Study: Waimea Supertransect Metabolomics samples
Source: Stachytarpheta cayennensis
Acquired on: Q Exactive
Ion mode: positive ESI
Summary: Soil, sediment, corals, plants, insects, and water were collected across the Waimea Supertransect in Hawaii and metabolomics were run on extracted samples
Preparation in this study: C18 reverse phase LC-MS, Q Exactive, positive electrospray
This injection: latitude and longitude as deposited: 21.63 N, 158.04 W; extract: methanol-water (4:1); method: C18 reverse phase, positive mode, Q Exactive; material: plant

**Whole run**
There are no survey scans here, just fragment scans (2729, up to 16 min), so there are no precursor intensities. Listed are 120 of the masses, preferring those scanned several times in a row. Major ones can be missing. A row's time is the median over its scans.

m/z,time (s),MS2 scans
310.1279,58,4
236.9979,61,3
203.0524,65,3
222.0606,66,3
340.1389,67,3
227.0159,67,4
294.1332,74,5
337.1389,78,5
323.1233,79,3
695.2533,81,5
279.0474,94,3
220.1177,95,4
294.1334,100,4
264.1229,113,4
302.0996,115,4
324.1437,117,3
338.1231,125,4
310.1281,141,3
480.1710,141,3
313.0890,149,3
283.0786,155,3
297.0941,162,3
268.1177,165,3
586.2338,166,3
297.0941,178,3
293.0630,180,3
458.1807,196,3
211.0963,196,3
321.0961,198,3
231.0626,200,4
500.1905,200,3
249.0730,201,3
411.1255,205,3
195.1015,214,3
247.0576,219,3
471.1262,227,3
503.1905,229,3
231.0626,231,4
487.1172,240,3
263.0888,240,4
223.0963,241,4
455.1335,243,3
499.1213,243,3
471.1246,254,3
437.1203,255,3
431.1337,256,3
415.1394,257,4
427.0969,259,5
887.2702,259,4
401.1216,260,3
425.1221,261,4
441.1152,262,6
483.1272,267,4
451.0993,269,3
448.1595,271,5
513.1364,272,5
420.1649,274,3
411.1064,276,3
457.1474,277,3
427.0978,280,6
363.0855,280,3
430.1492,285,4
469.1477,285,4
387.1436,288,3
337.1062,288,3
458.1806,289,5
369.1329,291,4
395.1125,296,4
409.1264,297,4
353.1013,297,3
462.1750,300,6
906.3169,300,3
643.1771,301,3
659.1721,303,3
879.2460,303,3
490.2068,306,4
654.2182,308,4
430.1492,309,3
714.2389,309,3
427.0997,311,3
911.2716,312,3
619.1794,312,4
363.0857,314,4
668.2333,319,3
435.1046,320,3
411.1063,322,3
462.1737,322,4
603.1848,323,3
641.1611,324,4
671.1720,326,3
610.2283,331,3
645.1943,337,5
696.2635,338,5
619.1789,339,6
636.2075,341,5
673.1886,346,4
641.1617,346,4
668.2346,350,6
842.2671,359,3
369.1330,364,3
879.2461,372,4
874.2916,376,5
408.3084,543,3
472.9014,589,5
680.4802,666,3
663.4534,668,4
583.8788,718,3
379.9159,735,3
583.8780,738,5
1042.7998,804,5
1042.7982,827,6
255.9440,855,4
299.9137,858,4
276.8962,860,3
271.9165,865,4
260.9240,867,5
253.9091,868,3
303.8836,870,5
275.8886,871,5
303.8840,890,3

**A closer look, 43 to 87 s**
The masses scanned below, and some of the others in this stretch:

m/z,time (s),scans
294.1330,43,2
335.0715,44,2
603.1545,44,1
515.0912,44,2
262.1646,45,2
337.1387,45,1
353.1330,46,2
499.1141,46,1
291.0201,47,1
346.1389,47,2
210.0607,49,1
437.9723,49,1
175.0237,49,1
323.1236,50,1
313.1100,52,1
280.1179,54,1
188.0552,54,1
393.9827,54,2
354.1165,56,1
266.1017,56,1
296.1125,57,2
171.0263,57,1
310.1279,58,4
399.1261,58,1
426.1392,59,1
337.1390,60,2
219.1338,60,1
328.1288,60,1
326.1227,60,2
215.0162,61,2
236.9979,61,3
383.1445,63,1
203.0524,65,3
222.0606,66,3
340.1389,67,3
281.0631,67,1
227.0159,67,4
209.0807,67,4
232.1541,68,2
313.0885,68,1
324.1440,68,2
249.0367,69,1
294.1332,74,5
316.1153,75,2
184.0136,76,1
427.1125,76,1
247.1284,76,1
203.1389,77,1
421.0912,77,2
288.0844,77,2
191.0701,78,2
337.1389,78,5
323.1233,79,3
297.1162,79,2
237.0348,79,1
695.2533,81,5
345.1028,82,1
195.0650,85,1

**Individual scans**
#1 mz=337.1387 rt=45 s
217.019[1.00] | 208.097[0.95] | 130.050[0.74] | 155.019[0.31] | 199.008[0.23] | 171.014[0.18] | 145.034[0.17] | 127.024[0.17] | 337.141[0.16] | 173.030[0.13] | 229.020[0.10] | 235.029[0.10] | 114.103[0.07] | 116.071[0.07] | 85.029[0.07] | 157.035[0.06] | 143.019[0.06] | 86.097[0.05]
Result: Tentative composition C16H21N2O6+. A better scan would help confirm this.

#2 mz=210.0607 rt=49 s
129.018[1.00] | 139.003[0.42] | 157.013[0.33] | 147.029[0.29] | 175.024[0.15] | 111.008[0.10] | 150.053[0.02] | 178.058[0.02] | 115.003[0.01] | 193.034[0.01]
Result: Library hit: Citric acid; C6H8O7; [M+NH4]+; O=C(O)CC(O)(CC(=O)O)C(=O)O.
Annotated peaks:
  m/z 193.034 C6H9O7+ (NH3 lost)
  m/z 175.024 C6H7O6+ (H2O + NH3 lost)
  m/z 157.013 C6H5O5+ (2 H2O + NH3 lost)
  m/z 147.029 C5H7O5+ (CH5NO2 lost)
  m/z 129.018 C5H5O4+
  m/z 115.003 C4H3O4+
  m/z 111.008 C5H3O3+

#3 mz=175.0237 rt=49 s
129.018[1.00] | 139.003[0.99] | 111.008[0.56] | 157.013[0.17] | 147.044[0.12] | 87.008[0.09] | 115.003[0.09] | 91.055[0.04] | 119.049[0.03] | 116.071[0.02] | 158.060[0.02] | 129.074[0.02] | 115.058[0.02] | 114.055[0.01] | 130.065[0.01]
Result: Appears at about the same time as scan 2, and together they fit one molecule, C6H8O7, as [M+NH4]+ there and [M+H-H2O]+ here. So this ion is probably C6H7O6+.
Annotated peaks:
  m/z 157.013 C6H5O5+ (H2O lost)
  m/z 129.018 C5H5O4+ (CH2O2 lost)
  m/z 115.003 C4H3O4+ (C2H4O2 lost)
  m/z 111.008 C5H3O3+ (CH2O2 + H2O lost)
  m/z 87.008 C3H3O3+ (C3H4O3 lost)

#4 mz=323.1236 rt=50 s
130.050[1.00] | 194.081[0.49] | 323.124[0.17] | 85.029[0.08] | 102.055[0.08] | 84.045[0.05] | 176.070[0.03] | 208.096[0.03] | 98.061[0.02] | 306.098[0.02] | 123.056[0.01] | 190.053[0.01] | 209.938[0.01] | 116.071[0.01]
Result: The ion is C15H19N2O6+. Likely class: Carboxylic acids and derivatives.
Annotated peaks:
  m/z 323.124 C15H19N2O6+ (precursor)
  m/z 194.081 C10H12NO3+
  m/z 130.050 C5H8NO3+
  m/z 102.055 C4H8NO2+
  m/z 85.029 C4H5O2+
  m/z 84.045 C4H6NO+

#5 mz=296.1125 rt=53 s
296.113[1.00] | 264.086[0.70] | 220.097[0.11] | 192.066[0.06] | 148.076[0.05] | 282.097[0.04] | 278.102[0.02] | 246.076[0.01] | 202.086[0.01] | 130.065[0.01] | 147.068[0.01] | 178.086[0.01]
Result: The ion is C14H18NO6+.
Annotated peaks:
  m/z 296.113 C14H18NO6+ (precursor)
  m/z 282.097 C13H16NO6+ (CH2 lost)
  m/z 264.086 C13H14NO5+ (CH4O lost)
  m/z 220.097 C12H14NO3+ (C2H4O3 lost)
  m/z 192.066 C10H10NO3+
  m/z 148.076 C9H10NO+

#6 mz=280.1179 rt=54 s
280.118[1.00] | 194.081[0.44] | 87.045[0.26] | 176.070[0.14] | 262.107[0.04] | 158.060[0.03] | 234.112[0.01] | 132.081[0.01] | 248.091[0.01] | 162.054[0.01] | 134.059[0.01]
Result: The ion is C14H18NO5+.
Annotated peaks:
  m/z 280.118 C14H18NO5+ (precursor)
  m/z 262.107 C14H16NO4+ (H2O lost)
  m/z 194.081 C10H12NO3+ (C4H6O2 lost)
  m/z 176.070 C10H10NO2+
  m/z 158.060 C10H8NO+
  m/z 87.045 C4H7O2+

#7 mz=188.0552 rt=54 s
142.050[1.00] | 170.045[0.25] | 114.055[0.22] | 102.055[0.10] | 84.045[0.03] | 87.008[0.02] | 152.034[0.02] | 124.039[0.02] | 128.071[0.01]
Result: The ion is C7H10NO5+.
Structure candidates for C7H9NO5 [M+H]+, most likely first:
  Macpca, O=C(O)CC(=O)NC1(C(=O)O)CC1, p=22%
  something else, p=78%
Annotated peaks:
  m/z 170.045 C7H8NO4+ (H2O lost)
  m/z 142.050 C6H8NO3+ (CH2O2 lost)
  m/z 114.055 C5H8NO2+ (C2H2O3 lost)
  m/z 102.055 C4H8NO2+ (C3H2O3 lost)

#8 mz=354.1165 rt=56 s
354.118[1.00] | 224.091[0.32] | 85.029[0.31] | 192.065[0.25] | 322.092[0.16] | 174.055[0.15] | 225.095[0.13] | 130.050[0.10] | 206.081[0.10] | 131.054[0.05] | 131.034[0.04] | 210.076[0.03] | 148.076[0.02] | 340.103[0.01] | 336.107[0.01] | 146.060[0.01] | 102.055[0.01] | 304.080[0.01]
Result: The ion is C16H20NO8+.
Annotated peaks:
  m/z 354.118 C16H20NO8+ (precursor)
  m/z 340.103 C15H18NO8+ (CH2 lost)
  m/z 322.092 C15H16NO7+ (CH4O lost)
  m/z 224.091 C11H14NO4+
  m/z 210.076 C10H12NO4+
  m/z 206.081 C11H12NO3+
  m/z 192.065 C10H10NO3+
  m/z 174.055 C10H8NO2+
  m/z 148.076 C9H10NO+
  m/z 131.034 C5H7O4+
  m/z 130.050 C5H8NO3+
  m/z 85.029 C4H5O2+

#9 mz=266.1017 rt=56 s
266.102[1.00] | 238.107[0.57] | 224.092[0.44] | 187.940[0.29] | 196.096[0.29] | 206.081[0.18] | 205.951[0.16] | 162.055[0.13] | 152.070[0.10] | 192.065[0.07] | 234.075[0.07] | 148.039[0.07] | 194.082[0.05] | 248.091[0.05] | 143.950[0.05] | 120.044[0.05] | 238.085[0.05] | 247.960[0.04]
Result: The ion is C13H16NO5+.
Annotated peaks:
  m/z 266.102 C13H16NO5+ (precursor)
  m/z 248.091 C13H14NO4+ (H2O lost)
  m/z 238.107 C12H16NO4+ (CO lost)
  m/z 224.092 C11H14NO4+ (C2H2O lost)
  m/z 206.081 C11H12NO3+ (C2H4O2 lost)
  m/z 196.096 C10H14NO3+ (C3H2O2 lost)
  m/z 194.082 C10H12NO3+ (C3H4O2 lost)
  m/z 192.065 C10H10NO3+ (C3H6O2 lost)
  m/z 162.055 C9H8NO2+
  m/z 152.070 C8H10NO2+
  m/z 148.039 C8H6NO2+
  m/z 120.044 C7H6NO+

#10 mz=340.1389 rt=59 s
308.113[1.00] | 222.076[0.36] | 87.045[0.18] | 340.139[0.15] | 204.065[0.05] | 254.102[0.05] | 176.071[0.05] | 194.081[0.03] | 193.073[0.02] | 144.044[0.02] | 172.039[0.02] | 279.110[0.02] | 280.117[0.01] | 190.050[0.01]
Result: The ion is C16H22NO7+.
Annotated peaks:
  m/z 340.139 C16H22NO7+ (precursor)
  m/z 308.113 C15H18NO6+ (CH4O lost)
  m/z 222.076 C11H12NO4+
  m/z 204.065 C11H10NO3+
  m/z 176.071 C10H10NO2+
  m/z 87.045 C4H7O2+

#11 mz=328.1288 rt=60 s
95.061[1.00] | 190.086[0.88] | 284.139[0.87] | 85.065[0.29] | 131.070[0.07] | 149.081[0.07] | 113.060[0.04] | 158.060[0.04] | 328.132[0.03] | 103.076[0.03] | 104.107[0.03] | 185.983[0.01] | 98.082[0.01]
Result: Precursor loses CO2 to 284.139. Low-mass fragments fit 149.081 C6H13O4+, 95.061 C5H7N2+, 85.065 C5H9O+.

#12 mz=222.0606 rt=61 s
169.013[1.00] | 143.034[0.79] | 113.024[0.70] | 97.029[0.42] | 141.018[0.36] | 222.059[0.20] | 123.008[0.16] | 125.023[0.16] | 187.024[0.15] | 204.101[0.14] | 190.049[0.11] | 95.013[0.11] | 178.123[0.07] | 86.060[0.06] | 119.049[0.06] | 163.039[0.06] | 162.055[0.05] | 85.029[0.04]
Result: Ion C7H12NO7+, likely [M+NH4]+ of C7H8O7; structure open.
Annotated peaks:
  m/z 222.059 C7H12NO7+ (precursor)
  m/z 187.024 C7H7O6+ (H2O + NH3 lost)
  m/z 169.013 C7H5O5+ (2 H2O + NH3 lost)
  m/z 143.034 C6H7O4+ (CH5NO3 lost)
  m/z 141.018 C6H5O4+
  m/z 125.023 C6H5O3+
  m/z 113.024 C5H5O3+
  m/z 97.029 C5H5O2+
  m/z 95.013 C5H3O2+

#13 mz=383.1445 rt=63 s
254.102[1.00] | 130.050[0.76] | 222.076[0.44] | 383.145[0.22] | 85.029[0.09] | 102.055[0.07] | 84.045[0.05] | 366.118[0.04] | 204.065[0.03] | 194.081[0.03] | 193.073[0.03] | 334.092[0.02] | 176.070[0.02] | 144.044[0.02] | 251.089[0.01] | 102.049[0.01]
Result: Ion C17H23N2O8+, likely [M+H]+ of C17H22N2O8; structure open.
Annotated peaks:
  m/z 383.145 C17H23N2O8+ (precursor)
  m/z 254.102 C12H16NO5+
  m/z 222.076 C11H12NO4+
  m/z 130.050 C5H8NO3+
  m/z 102.055 C4H8NO2+
  m/z 85.029 C4H5O2+
  m/z 84.045 C4H6NO+

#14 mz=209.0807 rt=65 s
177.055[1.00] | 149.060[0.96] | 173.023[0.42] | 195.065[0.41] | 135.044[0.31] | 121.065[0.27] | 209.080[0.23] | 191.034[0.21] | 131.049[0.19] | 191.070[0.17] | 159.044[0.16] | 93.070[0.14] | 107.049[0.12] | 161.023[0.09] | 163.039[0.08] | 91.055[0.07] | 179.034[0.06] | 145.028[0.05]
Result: The ion is C11H13O4+.
Annotated peaks:
  m/z 209.080 C11H13O4+ (precursor)
  m/z 195.065 C10H11O4+ (CH2 lost)
  m/z 191.070 C11H11O3+ (H2O lost)
  m/z 179.034 C9H7O4+ (C2H6 lost)
  m/z 177.055 C10H9O3+ (CH4O lost)
  m/z 163.039 C9H7O3+ (C2H6O lost)
  m/z 161.023 C9H5O3+
  m/z 159.044 C10H7O2+
  m/z 149.060 C9H9O2+ (C2H4O2 lost)
  m/z 145.028 C9H5O2+
  m/z 135.044 C8H7O2+ (C3H6O2 lost)
  m/z 131.049 C9H7O+ (C2H6O3 lost)
  m/z 121.065 C8H9O+ (C3H4O3 lost)
  m/z 107.049 C7H7O+
  m/z 93.070 C7H9+
  m/z 91.055 C7H7+

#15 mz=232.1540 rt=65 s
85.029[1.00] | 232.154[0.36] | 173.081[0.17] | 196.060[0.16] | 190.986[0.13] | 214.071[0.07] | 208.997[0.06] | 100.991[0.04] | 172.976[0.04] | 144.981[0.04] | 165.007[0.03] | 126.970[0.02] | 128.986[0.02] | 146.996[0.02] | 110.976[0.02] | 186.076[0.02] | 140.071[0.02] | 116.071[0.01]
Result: Level 3: CAR 4:0 | C11H21NO4 | [M+H]+.
Annotated peaks:
  m/z 232.154 C11H22NO4+ (precursor)
  m/z 173.081 C8H13O4+ (C3H9N lost)
  m/z 85.029 C4H5O2+

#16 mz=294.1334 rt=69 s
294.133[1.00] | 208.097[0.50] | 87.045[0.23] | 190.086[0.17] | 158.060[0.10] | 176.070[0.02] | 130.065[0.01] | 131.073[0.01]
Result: The ion is C15H20NO5+.
Annotated peaks:
  m/z 294.133 C15H20NO5+ (precursor)
  m/z 208.097 C11H14NO3+ (C4H6O2 lost)
  m/z 190.086 C11H12NO2+
  m/z 158.060 C10H8NO+
  m/z 87.045 C4H7O2+

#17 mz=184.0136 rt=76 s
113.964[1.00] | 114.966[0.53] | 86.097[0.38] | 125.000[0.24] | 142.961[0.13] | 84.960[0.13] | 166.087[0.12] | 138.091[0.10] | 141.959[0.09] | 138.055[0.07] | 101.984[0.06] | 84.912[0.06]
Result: Reads as inorganic or metal-containing ion.

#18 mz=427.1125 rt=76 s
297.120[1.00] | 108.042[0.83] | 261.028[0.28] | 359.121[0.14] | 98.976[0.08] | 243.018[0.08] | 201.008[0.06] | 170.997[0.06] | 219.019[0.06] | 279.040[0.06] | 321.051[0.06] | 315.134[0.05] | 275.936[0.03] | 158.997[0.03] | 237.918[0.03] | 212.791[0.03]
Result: Ranked ion formulas (unconfirmed): C13H23N4O10S+, score 0.11.

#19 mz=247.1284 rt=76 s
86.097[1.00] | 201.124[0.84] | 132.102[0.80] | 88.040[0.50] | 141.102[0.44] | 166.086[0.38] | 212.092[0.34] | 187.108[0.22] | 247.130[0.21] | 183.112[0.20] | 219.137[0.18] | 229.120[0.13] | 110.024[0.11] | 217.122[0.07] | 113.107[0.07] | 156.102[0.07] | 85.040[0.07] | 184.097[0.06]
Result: [M+H]+ of C10H18N2O5. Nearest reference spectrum aspartylleucine, CC(C)CC(NC(=O)C(N)CC(=O)O)C(=O)O; the fit is partial, so an isomer is as likely.
Annotated peaks:
  m/z 247.130 C10H19N2O5+ (precursor)
  m/z 229.120 C10H17N2O4+ (H2O lost)
  m/z 212.092 C10H14NO4+ (H2O + NH3 lost)
  m/z 201.124 C9H17N2O3+ (CH2O2 lost)
  m/z 187.108 C8H15N2O3+ (C2H4O2 lost)
  m/z 184.097 C9H14NO3+ (CH5NO2 lost)
  m/z 166.086 C9H12NO2+
  m/z 156.102 C8H14NO2+ (C2H5NO3 lost)
  m/z 141.102 C7H13N2O+
  m/z 132.102 C6H14NO2+
  m/z 113.107 C6H13N2+
  m/z 110.024 C5H4NO2+
  m/z 88.040 C3H6NO2+
  m/z 86.097 C5H12N+
  m/z 85.040 C3H5N2O+

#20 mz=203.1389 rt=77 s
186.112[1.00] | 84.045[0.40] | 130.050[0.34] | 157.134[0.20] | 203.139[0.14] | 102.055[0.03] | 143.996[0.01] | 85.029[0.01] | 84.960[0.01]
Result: Ion C9H19N2O3+, likely [M+H]+ of C9H18N2O3; structure open. Likely class: Carboxylic acids and derivatives.
Annotated peaks:
  m/z 203.139 C9H19N2O3+ (precursor)
  m/z 186.112 C9H16NO3+ (NH3 lost)
  m/z 157.134 C8H17N2O+ (CH2O2 lost)
  m/z 130.050 C5H8NO3+ (C4H11N lost)
  m/z 84.045 C4H6NO+

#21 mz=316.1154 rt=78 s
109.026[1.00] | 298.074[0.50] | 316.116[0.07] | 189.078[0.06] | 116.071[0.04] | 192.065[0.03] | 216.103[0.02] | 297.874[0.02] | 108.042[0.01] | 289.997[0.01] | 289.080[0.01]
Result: The ion is C15H19NNaO5+. This ion alone may not settle the call.
Annotated peaks:
  m/z 316.116 C15H19NNaO5+ (precursor)
  m/z 116.071 C5H10NO2+
  m/z 109.026 C4H6NaO2+

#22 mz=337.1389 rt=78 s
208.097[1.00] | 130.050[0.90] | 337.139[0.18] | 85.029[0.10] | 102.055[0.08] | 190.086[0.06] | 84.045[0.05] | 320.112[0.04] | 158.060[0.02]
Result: Tentative composition C16H21N2O6+.
Annotated peaks:
  m/z 337.139 C16H21N2O6+ (precursor)
  m/z 208.097 C11H14NO3+
  m/z 190.086 C11H12NO2+
  m/z 130.050 C5H8NO3+
  m/z 102.055 C4H8NO2+
  m/z 85.029 C4H5O2+
  m/z 84.045 C4H6NO+

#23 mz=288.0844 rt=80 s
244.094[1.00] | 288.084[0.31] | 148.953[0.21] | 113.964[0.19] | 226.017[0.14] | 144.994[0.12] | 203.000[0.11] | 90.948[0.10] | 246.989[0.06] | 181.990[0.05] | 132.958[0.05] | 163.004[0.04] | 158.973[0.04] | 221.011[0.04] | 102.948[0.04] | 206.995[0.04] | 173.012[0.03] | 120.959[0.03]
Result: The ion is C13H15NNaO5+. This ion alone may not settle the call.
Annotated peaks:
  m/z 288.084 C13H15NNaO5+ (precursor)
  m/z 244.094 C12H15NNaO3+ (CO2 lost)

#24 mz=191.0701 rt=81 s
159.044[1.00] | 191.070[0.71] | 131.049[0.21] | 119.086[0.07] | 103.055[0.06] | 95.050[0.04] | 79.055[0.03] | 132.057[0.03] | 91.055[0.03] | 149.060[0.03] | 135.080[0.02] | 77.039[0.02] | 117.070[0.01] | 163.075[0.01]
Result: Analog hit: Sinapyl alcohol | COc1cc(C=CCO)cc(OC)c1O | [M+H-H2O]+ | delta -2.0157 | -H2. 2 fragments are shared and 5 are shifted. That gives C11H11O3+. Treat the relationship as a lead only.
Annotated peaks:
  m/z 191.070 C11H11O3+ (precursor)
  m/z 163.075 C10H11O2+ (CO lost)
  m/z 159.044 C10H7O2+ (CH4O lost)
  m/z 149.060 C9H9O2+ (C2H2O lost)
  m/z 135.080 C9H11O+ (C2O2 lost)
  m/z 131.049 C9H7O+ (C2H4O2 lost)
  m/z 119.086 C9H11+ (C2O3 lost)
  m/z 117.070 C9H9+ (C2H2O3 lost)
  m/z 103.055 C8H7+ (C3H4O3 lost)
  m/z 95.050 C6H7O+ (C5H4O2 lost)
  m/z 91.055 C7H7+
  m/z 79.055 C6H7+
  m/z 77.039 C6H5+

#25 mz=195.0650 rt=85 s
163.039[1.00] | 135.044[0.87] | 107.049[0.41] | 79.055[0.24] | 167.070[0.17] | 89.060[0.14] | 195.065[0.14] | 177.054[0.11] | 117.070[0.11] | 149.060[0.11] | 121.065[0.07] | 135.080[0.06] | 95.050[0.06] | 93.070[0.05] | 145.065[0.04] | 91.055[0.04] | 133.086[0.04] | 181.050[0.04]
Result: Level 3: related to the [M+H-H2O]+ ion of Vanylglycol, COc1cc(C(O)CO)ccc1O, with +CO (+27.9949 Da). 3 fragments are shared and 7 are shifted. That gives C10H11O4+. The formula is firmer than the structure.
Annotated peaks:
  m/z 195.065 C10H11O4+ (precursor)
  m/z 181.050 C9H9O4+ (CH2 lost)
  m/z 177.054 C10H9O3+ (H2O lost)
  m/z 167.070 C9H11O3+ (CO lost)
  m/z 163.039 C9H7O3+ (CH4O lost)
  m/z 149.060 C9H9O2+ (CH2O2 lost)
  m/z 135.044 C8H7O2+ (C2H4O2 lost)
  m/z 121.065 C8H9O+ (C2H2O3 lost)
  m/z 107.049 C7H7O+ (C3H4O3 lost)
  m/z 95.050 C6H7O+
  m/z 91.055 C7H7+
  m/z 79.055 C6H7+

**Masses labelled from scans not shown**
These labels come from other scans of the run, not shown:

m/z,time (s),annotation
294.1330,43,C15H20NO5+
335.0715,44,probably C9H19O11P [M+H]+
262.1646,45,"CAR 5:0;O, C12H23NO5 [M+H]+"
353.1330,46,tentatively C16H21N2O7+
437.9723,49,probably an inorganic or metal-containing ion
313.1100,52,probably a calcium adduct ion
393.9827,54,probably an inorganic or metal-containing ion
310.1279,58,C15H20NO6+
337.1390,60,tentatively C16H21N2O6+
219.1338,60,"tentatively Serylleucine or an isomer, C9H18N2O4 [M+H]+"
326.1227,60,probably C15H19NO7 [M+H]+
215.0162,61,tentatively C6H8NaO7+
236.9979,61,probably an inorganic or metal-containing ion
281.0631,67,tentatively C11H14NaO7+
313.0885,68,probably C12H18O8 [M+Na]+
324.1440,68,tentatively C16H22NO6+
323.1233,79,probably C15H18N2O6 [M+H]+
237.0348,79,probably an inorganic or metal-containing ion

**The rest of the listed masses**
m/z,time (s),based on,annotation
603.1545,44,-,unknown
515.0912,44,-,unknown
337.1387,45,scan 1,tentatively C16H21N2O6+
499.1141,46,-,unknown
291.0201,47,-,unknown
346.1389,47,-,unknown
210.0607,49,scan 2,"putatively Citric acid, C6H8O7 [M+NH4]+"
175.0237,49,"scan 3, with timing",probably [M+H-H2O]+ of the molecule that gives 210.0607 (putatively Citric acid)
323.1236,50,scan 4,C15H19N2O6+
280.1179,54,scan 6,C14H18NO5+
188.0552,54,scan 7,C7H10NO5+
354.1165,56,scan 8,C16H20NO8+
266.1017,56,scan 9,C13H16NO5+
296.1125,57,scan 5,C14H18NO6+
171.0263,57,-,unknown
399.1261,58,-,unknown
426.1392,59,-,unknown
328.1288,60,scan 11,unknown
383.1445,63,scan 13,probably C17H22N2O8 [M+H]+
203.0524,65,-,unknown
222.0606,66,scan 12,probably C7H8O7 [M+NH4]+
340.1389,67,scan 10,C16H22NO7+
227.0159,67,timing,probably [M+Na]+ of the molecule that gives 222.0606 (C7H8O7)
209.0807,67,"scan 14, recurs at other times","C11H13O4+ (perhaps background, or a peak's tail)"
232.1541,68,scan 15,"CAR 4:0, C11H21NO4 [M+H]+"
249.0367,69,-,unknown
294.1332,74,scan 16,C15H20NO5+
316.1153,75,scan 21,probably C15H19NNaO5+
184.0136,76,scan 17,probably an inorganic or metal-containing ion
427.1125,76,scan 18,unknown
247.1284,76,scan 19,"tentatively aspartylleucine or an isomer, C10H18N2O5 [M+H]+"
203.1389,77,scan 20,probably C9H18N2O3 [M+H]+
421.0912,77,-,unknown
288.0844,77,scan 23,probably C13H15NNaO5+
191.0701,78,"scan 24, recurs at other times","C11H11O3+ (perhaps background, or a peak's tail)"
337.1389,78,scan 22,tentatively C16H21N2O6+
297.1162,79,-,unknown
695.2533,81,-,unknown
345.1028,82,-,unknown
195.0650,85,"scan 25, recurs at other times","C10H11O4+ (perhaps background, or a peak's tail)"

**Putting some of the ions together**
- At 49 s, 2 masses probably come from one molecule, putatively Citric acid (C6H8O7): 210.0607 [M+NH4]+ and 175.0237 [M+H-H2O]+.
- At 66 s, 2 masses probably come from one molecule, C7H8O7: 222.0606 [M+NH4]+ and 227.0159 [M+Na]+.